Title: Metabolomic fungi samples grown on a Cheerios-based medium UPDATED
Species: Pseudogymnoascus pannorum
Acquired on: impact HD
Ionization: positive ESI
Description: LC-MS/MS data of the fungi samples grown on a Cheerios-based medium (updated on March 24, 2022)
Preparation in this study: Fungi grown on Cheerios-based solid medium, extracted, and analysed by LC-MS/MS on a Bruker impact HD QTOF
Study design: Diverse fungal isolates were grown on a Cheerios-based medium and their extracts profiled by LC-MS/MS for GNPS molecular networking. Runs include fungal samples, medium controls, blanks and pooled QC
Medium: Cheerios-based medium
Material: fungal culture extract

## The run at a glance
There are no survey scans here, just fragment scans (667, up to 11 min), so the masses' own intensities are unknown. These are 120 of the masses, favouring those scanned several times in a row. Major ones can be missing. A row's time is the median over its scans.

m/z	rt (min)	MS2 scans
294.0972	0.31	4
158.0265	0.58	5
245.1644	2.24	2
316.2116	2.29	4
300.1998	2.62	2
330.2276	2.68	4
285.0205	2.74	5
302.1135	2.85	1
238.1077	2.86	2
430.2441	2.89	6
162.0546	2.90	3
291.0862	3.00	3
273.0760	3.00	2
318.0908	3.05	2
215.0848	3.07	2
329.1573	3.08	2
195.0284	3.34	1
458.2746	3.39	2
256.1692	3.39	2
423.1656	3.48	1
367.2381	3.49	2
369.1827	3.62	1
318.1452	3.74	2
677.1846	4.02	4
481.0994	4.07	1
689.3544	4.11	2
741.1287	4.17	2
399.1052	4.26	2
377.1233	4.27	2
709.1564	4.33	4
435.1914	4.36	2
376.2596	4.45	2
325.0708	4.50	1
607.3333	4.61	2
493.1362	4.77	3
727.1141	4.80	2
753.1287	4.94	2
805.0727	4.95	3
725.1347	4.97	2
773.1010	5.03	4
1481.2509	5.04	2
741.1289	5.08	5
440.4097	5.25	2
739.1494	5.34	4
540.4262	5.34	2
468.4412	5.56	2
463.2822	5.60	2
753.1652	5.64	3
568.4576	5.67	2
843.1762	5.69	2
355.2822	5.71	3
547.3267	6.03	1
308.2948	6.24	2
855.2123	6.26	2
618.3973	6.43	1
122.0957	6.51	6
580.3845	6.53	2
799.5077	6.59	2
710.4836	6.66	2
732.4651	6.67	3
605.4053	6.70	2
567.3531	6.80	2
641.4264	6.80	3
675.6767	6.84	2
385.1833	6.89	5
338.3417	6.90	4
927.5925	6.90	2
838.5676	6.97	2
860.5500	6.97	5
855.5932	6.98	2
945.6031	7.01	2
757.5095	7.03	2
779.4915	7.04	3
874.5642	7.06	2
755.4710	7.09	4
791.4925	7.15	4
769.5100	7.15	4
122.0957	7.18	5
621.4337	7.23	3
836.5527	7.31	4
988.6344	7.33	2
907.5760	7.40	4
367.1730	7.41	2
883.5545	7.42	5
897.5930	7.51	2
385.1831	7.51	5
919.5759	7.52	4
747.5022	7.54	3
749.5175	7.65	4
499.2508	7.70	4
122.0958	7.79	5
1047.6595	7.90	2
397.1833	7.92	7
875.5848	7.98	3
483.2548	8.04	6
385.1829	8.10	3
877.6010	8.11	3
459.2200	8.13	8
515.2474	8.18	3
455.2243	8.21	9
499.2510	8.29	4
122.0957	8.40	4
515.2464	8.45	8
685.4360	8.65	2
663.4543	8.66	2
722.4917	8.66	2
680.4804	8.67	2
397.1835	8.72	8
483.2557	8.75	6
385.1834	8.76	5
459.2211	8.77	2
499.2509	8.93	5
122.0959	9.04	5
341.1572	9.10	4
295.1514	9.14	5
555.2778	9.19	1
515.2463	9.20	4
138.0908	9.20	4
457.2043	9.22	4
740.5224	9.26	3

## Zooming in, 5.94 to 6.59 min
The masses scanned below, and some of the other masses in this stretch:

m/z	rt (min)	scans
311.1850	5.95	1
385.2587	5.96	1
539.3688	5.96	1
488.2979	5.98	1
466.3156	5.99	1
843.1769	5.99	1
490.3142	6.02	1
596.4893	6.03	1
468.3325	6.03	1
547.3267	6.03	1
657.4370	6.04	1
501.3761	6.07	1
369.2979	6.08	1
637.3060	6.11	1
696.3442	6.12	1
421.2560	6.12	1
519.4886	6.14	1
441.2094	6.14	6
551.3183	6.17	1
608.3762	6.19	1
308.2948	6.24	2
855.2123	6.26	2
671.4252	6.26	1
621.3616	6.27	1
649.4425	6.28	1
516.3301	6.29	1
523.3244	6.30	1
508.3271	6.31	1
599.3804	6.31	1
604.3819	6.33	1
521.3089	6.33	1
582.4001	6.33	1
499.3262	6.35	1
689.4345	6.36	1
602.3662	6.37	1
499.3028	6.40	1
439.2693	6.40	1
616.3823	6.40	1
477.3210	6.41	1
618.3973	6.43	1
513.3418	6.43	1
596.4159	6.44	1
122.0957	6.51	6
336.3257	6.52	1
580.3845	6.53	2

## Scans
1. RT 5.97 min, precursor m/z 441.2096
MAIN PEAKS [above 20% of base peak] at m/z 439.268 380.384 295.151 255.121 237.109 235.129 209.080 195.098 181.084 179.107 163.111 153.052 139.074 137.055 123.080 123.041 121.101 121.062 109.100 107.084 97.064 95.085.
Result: Likely formula C20H34O9 ([M+Na]+, ion C20H34NaO9+). A better scan would help confirm this. Confidence 0.74.
Fragment ions: m/z 295.151 C14H24NaO5+ (C6H10O4 lost) | m/z 237.109 C11H18NaO4+ | m/z 235.129 C12H20NaO3+ | m/z 209.080 C11H13O4+ | m/z 195.098 C9H16NaO3+ | m/z 181.084 C10H13O3+ | m/z 179.107 C11H15O2+ | m/z 163.111 C11H15O+ | m/z 153.052 C6H10NaO3+ | m/z 139.074 C8H11O2+ | m/z 121.101 C9H13+ | m/z 121.062 C6H10NaO+ | m/z 109.100 C8H13+ | m/z 97.064 C6H9O+ | m/z 95.085 C7H11+

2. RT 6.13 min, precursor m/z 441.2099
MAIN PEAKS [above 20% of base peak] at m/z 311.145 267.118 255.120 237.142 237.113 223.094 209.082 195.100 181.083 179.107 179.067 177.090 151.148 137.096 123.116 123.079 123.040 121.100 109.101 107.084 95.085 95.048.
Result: Best ion formula, uncertain: C20H34NaO9+. A better scan would help confirm this. Confidence 0.78.
Fragment ions: m/z 311.145 C14H24NaO6+ (C6H10O3 lost) | m/z 255.120 C11H20NaO5+ (C9H14O4 lost) | m/z 223.094 C10H16NaO4+ | m/z 195.100 C11H15O3+ | m/z 181.083 C8H14NaO3+ | m/z 179.067 C8H12NaO3+ | m/z 177.090 C11H13O2+ | m/z 151.148 C11H19+ | m/z 137.096 C9H13O+ | m/z 123.116 C9H15+ | m/z 121.100 C9H13+ | m/z 109.101 C8H13+ | m/z 95.085 C7H11+ | m/z 95.048 C6H7O+

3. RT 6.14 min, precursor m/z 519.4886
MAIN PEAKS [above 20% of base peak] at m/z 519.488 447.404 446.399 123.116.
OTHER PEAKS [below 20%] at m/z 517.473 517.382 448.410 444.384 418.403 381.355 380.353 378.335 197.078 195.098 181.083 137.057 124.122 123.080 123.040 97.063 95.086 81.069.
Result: Likely formula C33H62N2O2 ([M+H]+, ion C33H63N2O2+). A better scan would help confirm this. Confidence 0.74.
Structure candidates for C33H62N2O2 [M+H]+, most likely first: CCCCCCCCCCCCCCCCCCCCC1CC(=O)N(C2CC(C)(C)NC(C)(C)C2)C1=O (in silico) 13% | none of these 87%
Fragment ions: m/z 519.488 precursor | m/z 446.399 C29H52NO2+ (C4H11N lost) | m/z 418.403 C28H52NO+ (C5H11NO lost) | m/z 123.116 C9H15+ | m/z 95.086 C7H11+ | m/z 81.069 C6H9+

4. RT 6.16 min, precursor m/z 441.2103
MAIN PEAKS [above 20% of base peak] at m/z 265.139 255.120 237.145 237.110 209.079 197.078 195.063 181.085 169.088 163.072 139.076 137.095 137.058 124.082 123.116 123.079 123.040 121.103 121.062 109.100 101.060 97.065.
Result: Likely formula C20H34O9 ([M+Na]+, ion C20H34NaO9+). A better scan would help confirm this. Confidence 0.79.
Fragment ions: m/z 255.120 C11H20NaO5+ (C9H14O4 lost) | m/z 237.145 C12H22NaO3+ | m/z 237.110 C11H18NaO4+ | m/z 197.078 C8H14NaO4+ | m/z 181.085 C10H13O3+ | m/z 163.072 C8H12NaO2+ | m/z 137.095 C9H13O+ | m/z 123.116 C9H15+ | m/z 121.062 C6H10NaO+ | m/z 109.100 C8H13+ | m/z 101.060 C5H9O2+ | m/z 97.065 C6H9O+

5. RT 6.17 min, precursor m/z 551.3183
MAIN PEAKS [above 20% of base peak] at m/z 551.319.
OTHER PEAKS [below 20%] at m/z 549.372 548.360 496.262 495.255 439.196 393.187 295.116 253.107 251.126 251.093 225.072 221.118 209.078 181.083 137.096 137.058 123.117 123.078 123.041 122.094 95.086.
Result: By mass alone: 123.117 C9H15+.

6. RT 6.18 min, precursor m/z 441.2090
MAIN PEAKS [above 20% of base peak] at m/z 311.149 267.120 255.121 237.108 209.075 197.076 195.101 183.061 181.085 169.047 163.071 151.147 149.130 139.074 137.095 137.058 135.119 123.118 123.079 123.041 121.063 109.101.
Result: Likely formula C20H34O9 ([M+Na]+, ion C20H34NaO9+). A better scan would help confirm this. Confidence 0.78.
Fragment ions: m/z 311.149 C16H23O6+ | m/z 255.121 C13H19O5+ (C7H15NaO4 lost) | m/z 237.108 C11H18NaO4+ | m/z 195.101 C11H15O3+ | m/z 181.085 C10H13O3+ | m/z 169.047 C6H10NaO4+ | m/z 163.071 C8H12NaO2+ | m/z 151.147 C11H19+ | m/z 137.095 C9H13O+ | m/z 121.063 C6H10NaO+ | m/z 109.101 C8H13+

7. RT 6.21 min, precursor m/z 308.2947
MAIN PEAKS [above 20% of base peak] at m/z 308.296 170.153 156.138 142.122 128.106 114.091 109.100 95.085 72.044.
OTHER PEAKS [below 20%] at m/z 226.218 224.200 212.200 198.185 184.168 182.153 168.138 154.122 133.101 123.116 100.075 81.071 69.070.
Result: A weak lead: FA 18:2 amide of dimethylamine, C20H37NO, [M+H]+. Confidence 0.59.
Fragment ions: m/z 308.296 precursor | m/z 224.200 C14H26NO+ (C6H12 lost) | m/z 212.200 C13H26NO+ (C7H12 lost) | m/z 198.185 C12H24NO+ (C8H14 lost) | m/z 182.153 C11H20NO+ (C9H18 lost) | m/z 170.153 C10H20NO+ (C10H18 lost) | m/z 168.138 C10H18NO+ (C10H20 lost) | m/z 156.138 C9H18NO+ (C11H20 lost) | m/z 154.122 C9H16NO+ (C11H22 lost) | m/z 142.122 C8H16NO+ (C12H22 lost) | m/z 133.101 C10H13+ | m/z 128.106 C7H14NO+ (C13H24 lost) | m/z 123.116 C9H15+ (C11H23NO lost) | m/z 114.091 C6H12NO+ (C14H26 lost) | m/z 109.100 C8H13+ (C12H25NO lost) | m/z 100.075 C5H10NO+ | m/z 95.085 C7H11+ | m/z 81.071 C6H9+ | m/z 72.044 C3H6NO+ | m/z 69.070 C5H9+

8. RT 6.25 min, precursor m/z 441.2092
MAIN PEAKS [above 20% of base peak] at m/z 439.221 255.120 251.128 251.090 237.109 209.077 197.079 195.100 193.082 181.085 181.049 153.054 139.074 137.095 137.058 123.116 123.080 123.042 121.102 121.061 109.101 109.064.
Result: Best ion formula, uncertain: C20H34NaO9+. Confidence 0.59.
Fragment ions: m/z 255.120 C11H20NaO5+ (C9H14O4 lost) | m/z 237.109 C11H18NaO4+ | m/z 209.077 C9H14NaO4+ | m/z 197.079 C8H14NaO4+ | m/z 195.100 C11H15O3+ | m/z 181.085 C10H13O3+ | m/z 181.049 C9H9O4+ | m/z 153.054 C8H9O3+ | m/z 139.074 C8H11O2+ | m/z 137.095 C9H13O+ | m/z 137.058 C8H9O2+ | m/z 123.116 C9H15+ | m/z 121.061 C6H10NaO+ | m/z 109.101 C8H13+ | m/z 109.064 C7H9O+

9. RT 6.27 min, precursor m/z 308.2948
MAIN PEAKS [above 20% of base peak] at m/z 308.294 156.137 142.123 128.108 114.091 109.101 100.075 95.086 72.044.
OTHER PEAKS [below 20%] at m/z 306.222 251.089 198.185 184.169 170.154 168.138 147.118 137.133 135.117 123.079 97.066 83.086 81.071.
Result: A weak lead: FA 18:2 amide of dimethylamine, C20H37NO, [M+H]+. Confidence 0.54.
Fragment ions: m/z 308.294 precursor | m/z 198.185 C12H24NO+ (C8H14 lost) | m/z 184.169 C11H22NO+ (C9H16 lost) | m/z 170.154 C10H20NO+ (C10H18 lost) | m/z 168.138 C10H18NO+ (C10H20 lost) | m/z 142.123 C8H16NO+ (C12H22 lost) | m/z 137.133 C10H17+ (C10H21NO lost) | m/z 135.117 C10H15+ (C10H23NO lost) | m/z 128.108 C7H14NO+ (C13H24 lost) | m/z 114.091 C6H12NO+ (C14H26 lost) | m/z 109.101 C8H13+ (C12H25NO lost) | m/z 100.075 C5H10NO+ | m/z 95.086 C7H11+ | m/z 83.086 C6H11+ | m/z 72.044 C3H6NO+

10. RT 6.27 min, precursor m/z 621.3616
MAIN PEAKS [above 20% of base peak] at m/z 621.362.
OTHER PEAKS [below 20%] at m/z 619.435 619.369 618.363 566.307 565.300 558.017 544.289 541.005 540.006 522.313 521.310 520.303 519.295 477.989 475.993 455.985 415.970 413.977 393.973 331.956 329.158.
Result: Unassigned.

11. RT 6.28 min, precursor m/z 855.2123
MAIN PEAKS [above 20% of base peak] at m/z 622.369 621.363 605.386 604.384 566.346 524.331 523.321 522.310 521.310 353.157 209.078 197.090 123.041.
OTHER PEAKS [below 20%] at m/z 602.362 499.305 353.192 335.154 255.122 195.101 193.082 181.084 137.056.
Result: No annotation.

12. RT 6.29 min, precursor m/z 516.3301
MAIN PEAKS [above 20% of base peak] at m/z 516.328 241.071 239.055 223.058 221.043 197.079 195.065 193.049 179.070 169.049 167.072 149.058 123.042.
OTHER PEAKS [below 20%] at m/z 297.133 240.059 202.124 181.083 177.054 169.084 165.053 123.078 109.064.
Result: Likely formula C28H47NO6 ([M+Na]+, ion C28H47NNaO6+). A better scan would help confirm this. Confidence 0.84.
Fragment ions: m/z 516.328 precursor | m/z 241.071 C11H13O6+ | m/z 239.055 C11H11O6+ | m/z 221.043 C11H9O5+ | m/z 195.065 C10H11O4+ | m/z 193.049 C10H9O4+ | m/z 181.083 C8H14NaO3+ | m/z 179.070 C10H11O3+ | m/z 177.054 C10H9O3+ | m/z 169.049 C8H9O4+ | m/z 167.072 C12H9N+• | m/z 165.053 C9H9O3+ | m/z 109.064 C7H9O+

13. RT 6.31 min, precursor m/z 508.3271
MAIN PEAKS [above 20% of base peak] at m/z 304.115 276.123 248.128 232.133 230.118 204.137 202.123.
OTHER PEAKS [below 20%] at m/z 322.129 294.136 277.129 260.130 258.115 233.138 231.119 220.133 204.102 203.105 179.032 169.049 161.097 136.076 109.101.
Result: Best ion formula, uncertain: C28H46NO7+. Confidence 0.60.
Fragment ions: m/z 277.129 C15H19NO4+• | m/z 276.123 C15H18NO4+ | m/z 248.128 C14H18NO3+ | m/z 232.133 C14H18NO2+ | m/z 230.118 C14H16NO2+ | m/z 220.133 C13H18NO2+ | m/z 204.137 C13H18NO+ | m/z 203.105 C13H15O2+ | m/z 202.123 C13H16NO+ | m/z 169.049 C8H9O4+ | m/z 136.076 C8H10NO+ | m/z 109.101 C8H13+

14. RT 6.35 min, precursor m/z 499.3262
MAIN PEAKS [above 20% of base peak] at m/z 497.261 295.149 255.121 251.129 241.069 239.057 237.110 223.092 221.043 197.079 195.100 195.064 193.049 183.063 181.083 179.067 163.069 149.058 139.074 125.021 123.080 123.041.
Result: Best ion formula, uncertain: C27H47O8+. This ion alone may not settle the call.

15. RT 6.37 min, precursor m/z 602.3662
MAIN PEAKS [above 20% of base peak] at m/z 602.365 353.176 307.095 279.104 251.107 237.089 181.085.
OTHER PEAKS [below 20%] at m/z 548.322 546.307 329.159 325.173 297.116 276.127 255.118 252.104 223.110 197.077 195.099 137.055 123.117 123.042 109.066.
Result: By mass alone: 123.117 C9H15+.

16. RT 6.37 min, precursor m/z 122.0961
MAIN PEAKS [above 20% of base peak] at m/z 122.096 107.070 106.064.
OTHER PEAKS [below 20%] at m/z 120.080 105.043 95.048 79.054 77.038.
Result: Likely formula C8H11N ([M+H]+, ion C8H12N+). Confidence 0.89.
Structure candidates for C8H11N [M+H]+, most likely first: 2,4,6-Trimethylpyridine, Cc1cc(C)nc(C)c1 21% | 3,5-Xylidine, Cc1cc(C)cc(N)c1 4% | 2,3-Xylidine, Cc1cccc(N)c1C 3% | 2,4-Dimethylaniline, Cc1ccc(N)c(C)c1 3% | none of these 69%
Fragment ions: m/z 122.096 precursor | m/z 106.064 C7H8N+ (CH4 lost) | m/z 79.054 C6H7+ (C2H5N lost) | m/z 77.038 C6H5+ (C2H7N lost)

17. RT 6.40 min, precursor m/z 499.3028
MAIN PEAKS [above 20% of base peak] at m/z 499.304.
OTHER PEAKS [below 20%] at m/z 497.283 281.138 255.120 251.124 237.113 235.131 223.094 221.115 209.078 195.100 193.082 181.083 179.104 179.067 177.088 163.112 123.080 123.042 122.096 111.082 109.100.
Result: Best ion formula, uncertain: C28H44NaO6+. Confidence 0.53.
Fragment ions: m/z 499.304 precursor | m/z 281.138 C15H21O5+ | m/z 255.120 C11H20NaO5+ | m/z 251.124 C12H20NaO4+ | m/z 223.094 C10H16NaO4+ | m/z 221.115 C11H18NaO3+ | m/z 209.078 C9H14NaO4+ | m/z 193.082 C9H14NaO3+ | m/z 181.083 C8H14NaO3+ | m/z 179.104 C9H16NaO2+ | m/z 179.067 C8H12NaO3+ | m/z 177.088 C9H14NaO2+ | m/z 163.112 C11H15O+ | m/z 109.100 C8H13+

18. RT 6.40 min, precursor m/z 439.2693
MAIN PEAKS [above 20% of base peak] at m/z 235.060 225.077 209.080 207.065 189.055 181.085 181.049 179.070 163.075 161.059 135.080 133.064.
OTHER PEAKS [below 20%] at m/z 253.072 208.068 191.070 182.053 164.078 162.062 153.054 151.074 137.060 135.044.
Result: Likely formula C24H38O7 ([M+H]+, ion C24H39O7+). A better scan would help confirm this. Confidence 0.72.
Fragment ions: m/z 209.080 C11H13O4+ | m/z 207.065 C11H11O4+ | m/z 191.070 C11H11O3+ | m/z 189.055 C11H9O3+ | m/z 181.085 C10H13O3+ | m/z 181.049 C9H9O4+ | m/z 179.070 C10H11O3+ | m/z 163.075 C10H11O2+ | m/z 161.059 C10H9O2+ | m/z 153.054 C8H9O3+ | m/z 151.074 C9H11O2+ | m/z 137.060 C8H9O2+ | m/z 135.080 C9H11O+ | m/z 135.044 C8H7O2+ | m/z 133.064 C9H9O+

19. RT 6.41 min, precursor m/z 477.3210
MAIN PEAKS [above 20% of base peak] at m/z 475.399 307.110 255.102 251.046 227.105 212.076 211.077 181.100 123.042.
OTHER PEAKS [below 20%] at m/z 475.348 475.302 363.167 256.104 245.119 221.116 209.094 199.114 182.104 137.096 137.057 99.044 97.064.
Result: Best ion formula, uncertain: C28H45O6+.

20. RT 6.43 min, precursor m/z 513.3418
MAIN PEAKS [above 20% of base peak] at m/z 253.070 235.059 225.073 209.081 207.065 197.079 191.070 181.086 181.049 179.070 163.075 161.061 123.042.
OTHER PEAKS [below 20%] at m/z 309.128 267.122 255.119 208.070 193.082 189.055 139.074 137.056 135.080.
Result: Best ion formula, uncertain: C28H49O8+. Confidence 0.50.
Fragment ions: m/z 267.122 C14H19O5+ | m/z 253.070 C12H13O6+ | m/z 235.059 C12H11O5+ | m/z 209.081 C11H13O4+ | m/z 207.065 C11H11O4+ | m/z 191.070 C11H11O3+ | m/z 189.055 C11H9O3+ | m/z 181.086 C10H13O3+ | m/z 181.049 C9H9O4+ | m/z 179.070 C10H11O3+ | m/z 163.075 C10H11O2+ | m/z 135.080 C9H11O+

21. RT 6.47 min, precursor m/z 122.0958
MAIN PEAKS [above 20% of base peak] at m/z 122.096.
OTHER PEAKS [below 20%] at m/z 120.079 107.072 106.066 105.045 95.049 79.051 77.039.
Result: Likely formula C8H11N ([M+H]+, ion C8H12N+). Confidence 0.88.
Structure candidates for C8H11N [M+H]+, most likely first: 2,4,6-Trimethylpyridine, Cc1cc(C)nc(C)c1 21% | 3,5-Xylidine, Cc1cc(C)cc(N)c1 4% | 2,3-Xylidine, Cc1cccc(N)c1C 3% | 2,4-Dimethylaniline, Cc1ccc(N)c(C)c1 3% | none of these 69%
Fragment ions: m/z 122.096 precursor | m/z 107.072 C7H9N+• | m/z 106.066 C7H8N+ (CH4 lost) | m/z 77.039 C6H5+ (C2H7N lost)

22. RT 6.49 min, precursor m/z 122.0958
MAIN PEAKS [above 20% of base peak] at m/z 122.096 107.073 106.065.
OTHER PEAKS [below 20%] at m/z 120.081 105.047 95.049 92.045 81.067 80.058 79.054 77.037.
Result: Likely formula C8H11N ([M+H]+, ion C8H12N+). Confidence 0.89.
Structure candidates for C8H11N [M+H]+, most likely first: 2,4,6-Trimethylpyridine, Cc1cc(C)nc(C)c1 21% | 3,5-Xylidine, Cc1cc(C)cc(N)c1 4% | 2,3-Xylidine, Cc1cccc(N)c1C 3% | 2,4-Dimethylaniline, Cc1ccc(N)c(C)c1 3% | none of these 69%
Fragment ions: m/z 122.096 precursor | m/z 107.073 C7H9N+• | m/z 106.065 C7H8N+ (CH4 lost) | m/z 79.054 C6H7+ (C2H5N lost) | m/z 77.037 C6H5+ (C2H7N lost)

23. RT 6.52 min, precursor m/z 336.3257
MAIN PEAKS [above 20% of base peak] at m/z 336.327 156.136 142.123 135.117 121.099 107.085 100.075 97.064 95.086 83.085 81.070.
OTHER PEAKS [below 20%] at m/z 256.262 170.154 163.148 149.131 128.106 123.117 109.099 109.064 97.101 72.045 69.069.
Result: Tentative formulas, best first: C22H42NO+ 0.72. The first would be C22H41NO as [M+H]+. If C22H42NO+: assigned ions: 256.262 C16H34NO+, 170.154 C10H20NO+, 163.148 C12H19+, 142.123 C8H16NO+, 135.117 C10H15+, 128.106 C7H14NO+, 123.117 C9H15+, 109.064 C7H9O+, 107.085 C8H11+, 100.075 C5H10NO+, 97.101 C7H13+, 97.064 C6H9O+, 95.086 C7H11+, 83.085 C6H11+, 81.070 C6H9+, 72.045 C3H6NO+, 69.069 C5H9+.

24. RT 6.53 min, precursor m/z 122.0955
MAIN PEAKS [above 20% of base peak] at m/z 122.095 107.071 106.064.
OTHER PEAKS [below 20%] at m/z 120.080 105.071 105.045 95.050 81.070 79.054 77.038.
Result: Likely formula C8H11N ([M+H]+, ion C8H12N+).

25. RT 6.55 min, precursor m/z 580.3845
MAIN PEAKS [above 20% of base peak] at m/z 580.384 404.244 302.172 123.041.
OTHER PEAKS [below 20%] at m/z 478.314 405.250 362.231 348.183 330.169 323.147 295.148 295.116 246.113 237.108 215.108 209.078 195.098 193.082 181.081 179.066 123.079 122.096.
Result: By mass alone: 122.096 C8H12N+.

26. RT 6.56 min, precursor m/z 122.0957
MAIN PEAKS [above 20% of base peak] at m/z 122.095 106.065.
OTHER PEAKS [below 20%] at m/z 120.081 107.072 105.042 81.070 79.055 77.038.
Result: Likely formula C8H11N ([M+H]+, ion C8H12N+). Confidence 0.89.
Structure candidates for C8H11N [M+H]+, most likely first: 2,4,6-Trimethylpyridine, Cc1cc(C)nc(C)c1 21% | 3,5-Xylidine, Cc1cc(C)cc(N)c1 4% | 2,3-Xylidine, Cc1cccc(N)c1C 3% | 2,4-Dimethylaniline, Cc1ccc(N)c(C)c1 3% | none of these 69%
Fragment ions: m/z 122.095 precursor | m/z 107.072 C7H9N+• | m/z 106.065 C7H8N+ (CH4 lost) | m/z 81.070 C6H9+ (C2H3N lost) | m/z 79.055 C6H7+ (C2H5N lost) | m/z 77.038 C6H5+ (C2H7N lost)

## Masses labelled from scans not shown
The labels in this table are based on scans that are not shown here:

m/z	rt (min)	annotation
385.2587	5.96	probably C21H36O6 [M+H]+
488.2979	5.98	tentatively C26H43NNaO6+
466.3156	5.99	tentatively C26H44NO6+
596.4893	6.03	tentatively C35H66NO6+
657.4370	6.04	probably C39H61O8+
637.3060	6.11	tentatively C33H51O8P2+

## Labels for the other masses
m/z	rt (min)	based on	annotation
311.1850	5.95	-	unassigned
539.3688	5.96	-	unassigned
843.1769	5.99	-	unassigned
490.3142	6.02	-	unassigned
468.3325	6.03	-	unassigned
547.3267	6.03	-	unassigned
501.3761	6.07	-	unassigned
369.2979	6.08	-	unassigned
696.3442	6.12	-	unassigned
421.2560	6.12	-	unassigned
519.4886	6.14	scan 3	probably C33H62N2O2 [M+H]+
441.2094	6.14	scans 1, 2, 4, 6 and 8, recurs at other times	probably C20H34O9 [M+Na]+ (perhaps background, or a peak's tail)
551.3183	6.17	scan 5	unassigned
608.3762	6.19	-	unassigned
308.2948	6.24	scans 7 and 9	tentatively FA 18:2 amide of dimethylamine, C20H37NO [M+H]+
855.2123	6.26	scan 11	unassigned
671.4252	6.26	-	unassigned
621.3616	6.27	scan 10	unassigned
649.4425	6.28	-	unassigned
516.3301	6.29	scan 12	probably C28H47NO6 [M+Na]+
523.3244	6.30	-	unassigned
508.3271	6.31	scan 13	tentatively C28H46NO7+
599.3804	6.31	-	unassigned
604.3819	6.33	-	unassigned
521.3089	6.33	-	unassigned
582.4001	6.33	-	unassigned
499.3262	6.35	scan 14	tentatively C27H47O8+
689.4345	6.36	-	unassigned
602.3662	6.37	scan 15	unassigned
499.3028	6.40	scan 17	tentatively C28H44NaO6+
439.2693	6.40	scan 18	probably C24H38O7 [M+H]+
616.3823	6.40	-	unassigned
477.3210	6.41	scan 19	tentatively C28H45O6+
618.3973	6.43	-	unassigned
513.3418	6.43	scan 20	tentatively C28H49O8+
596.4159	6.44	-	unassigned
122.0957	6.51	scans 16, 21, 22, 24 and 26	probably C8H11N [M+H]+
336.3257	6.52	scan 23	unassigned
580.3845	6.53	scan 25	unassigned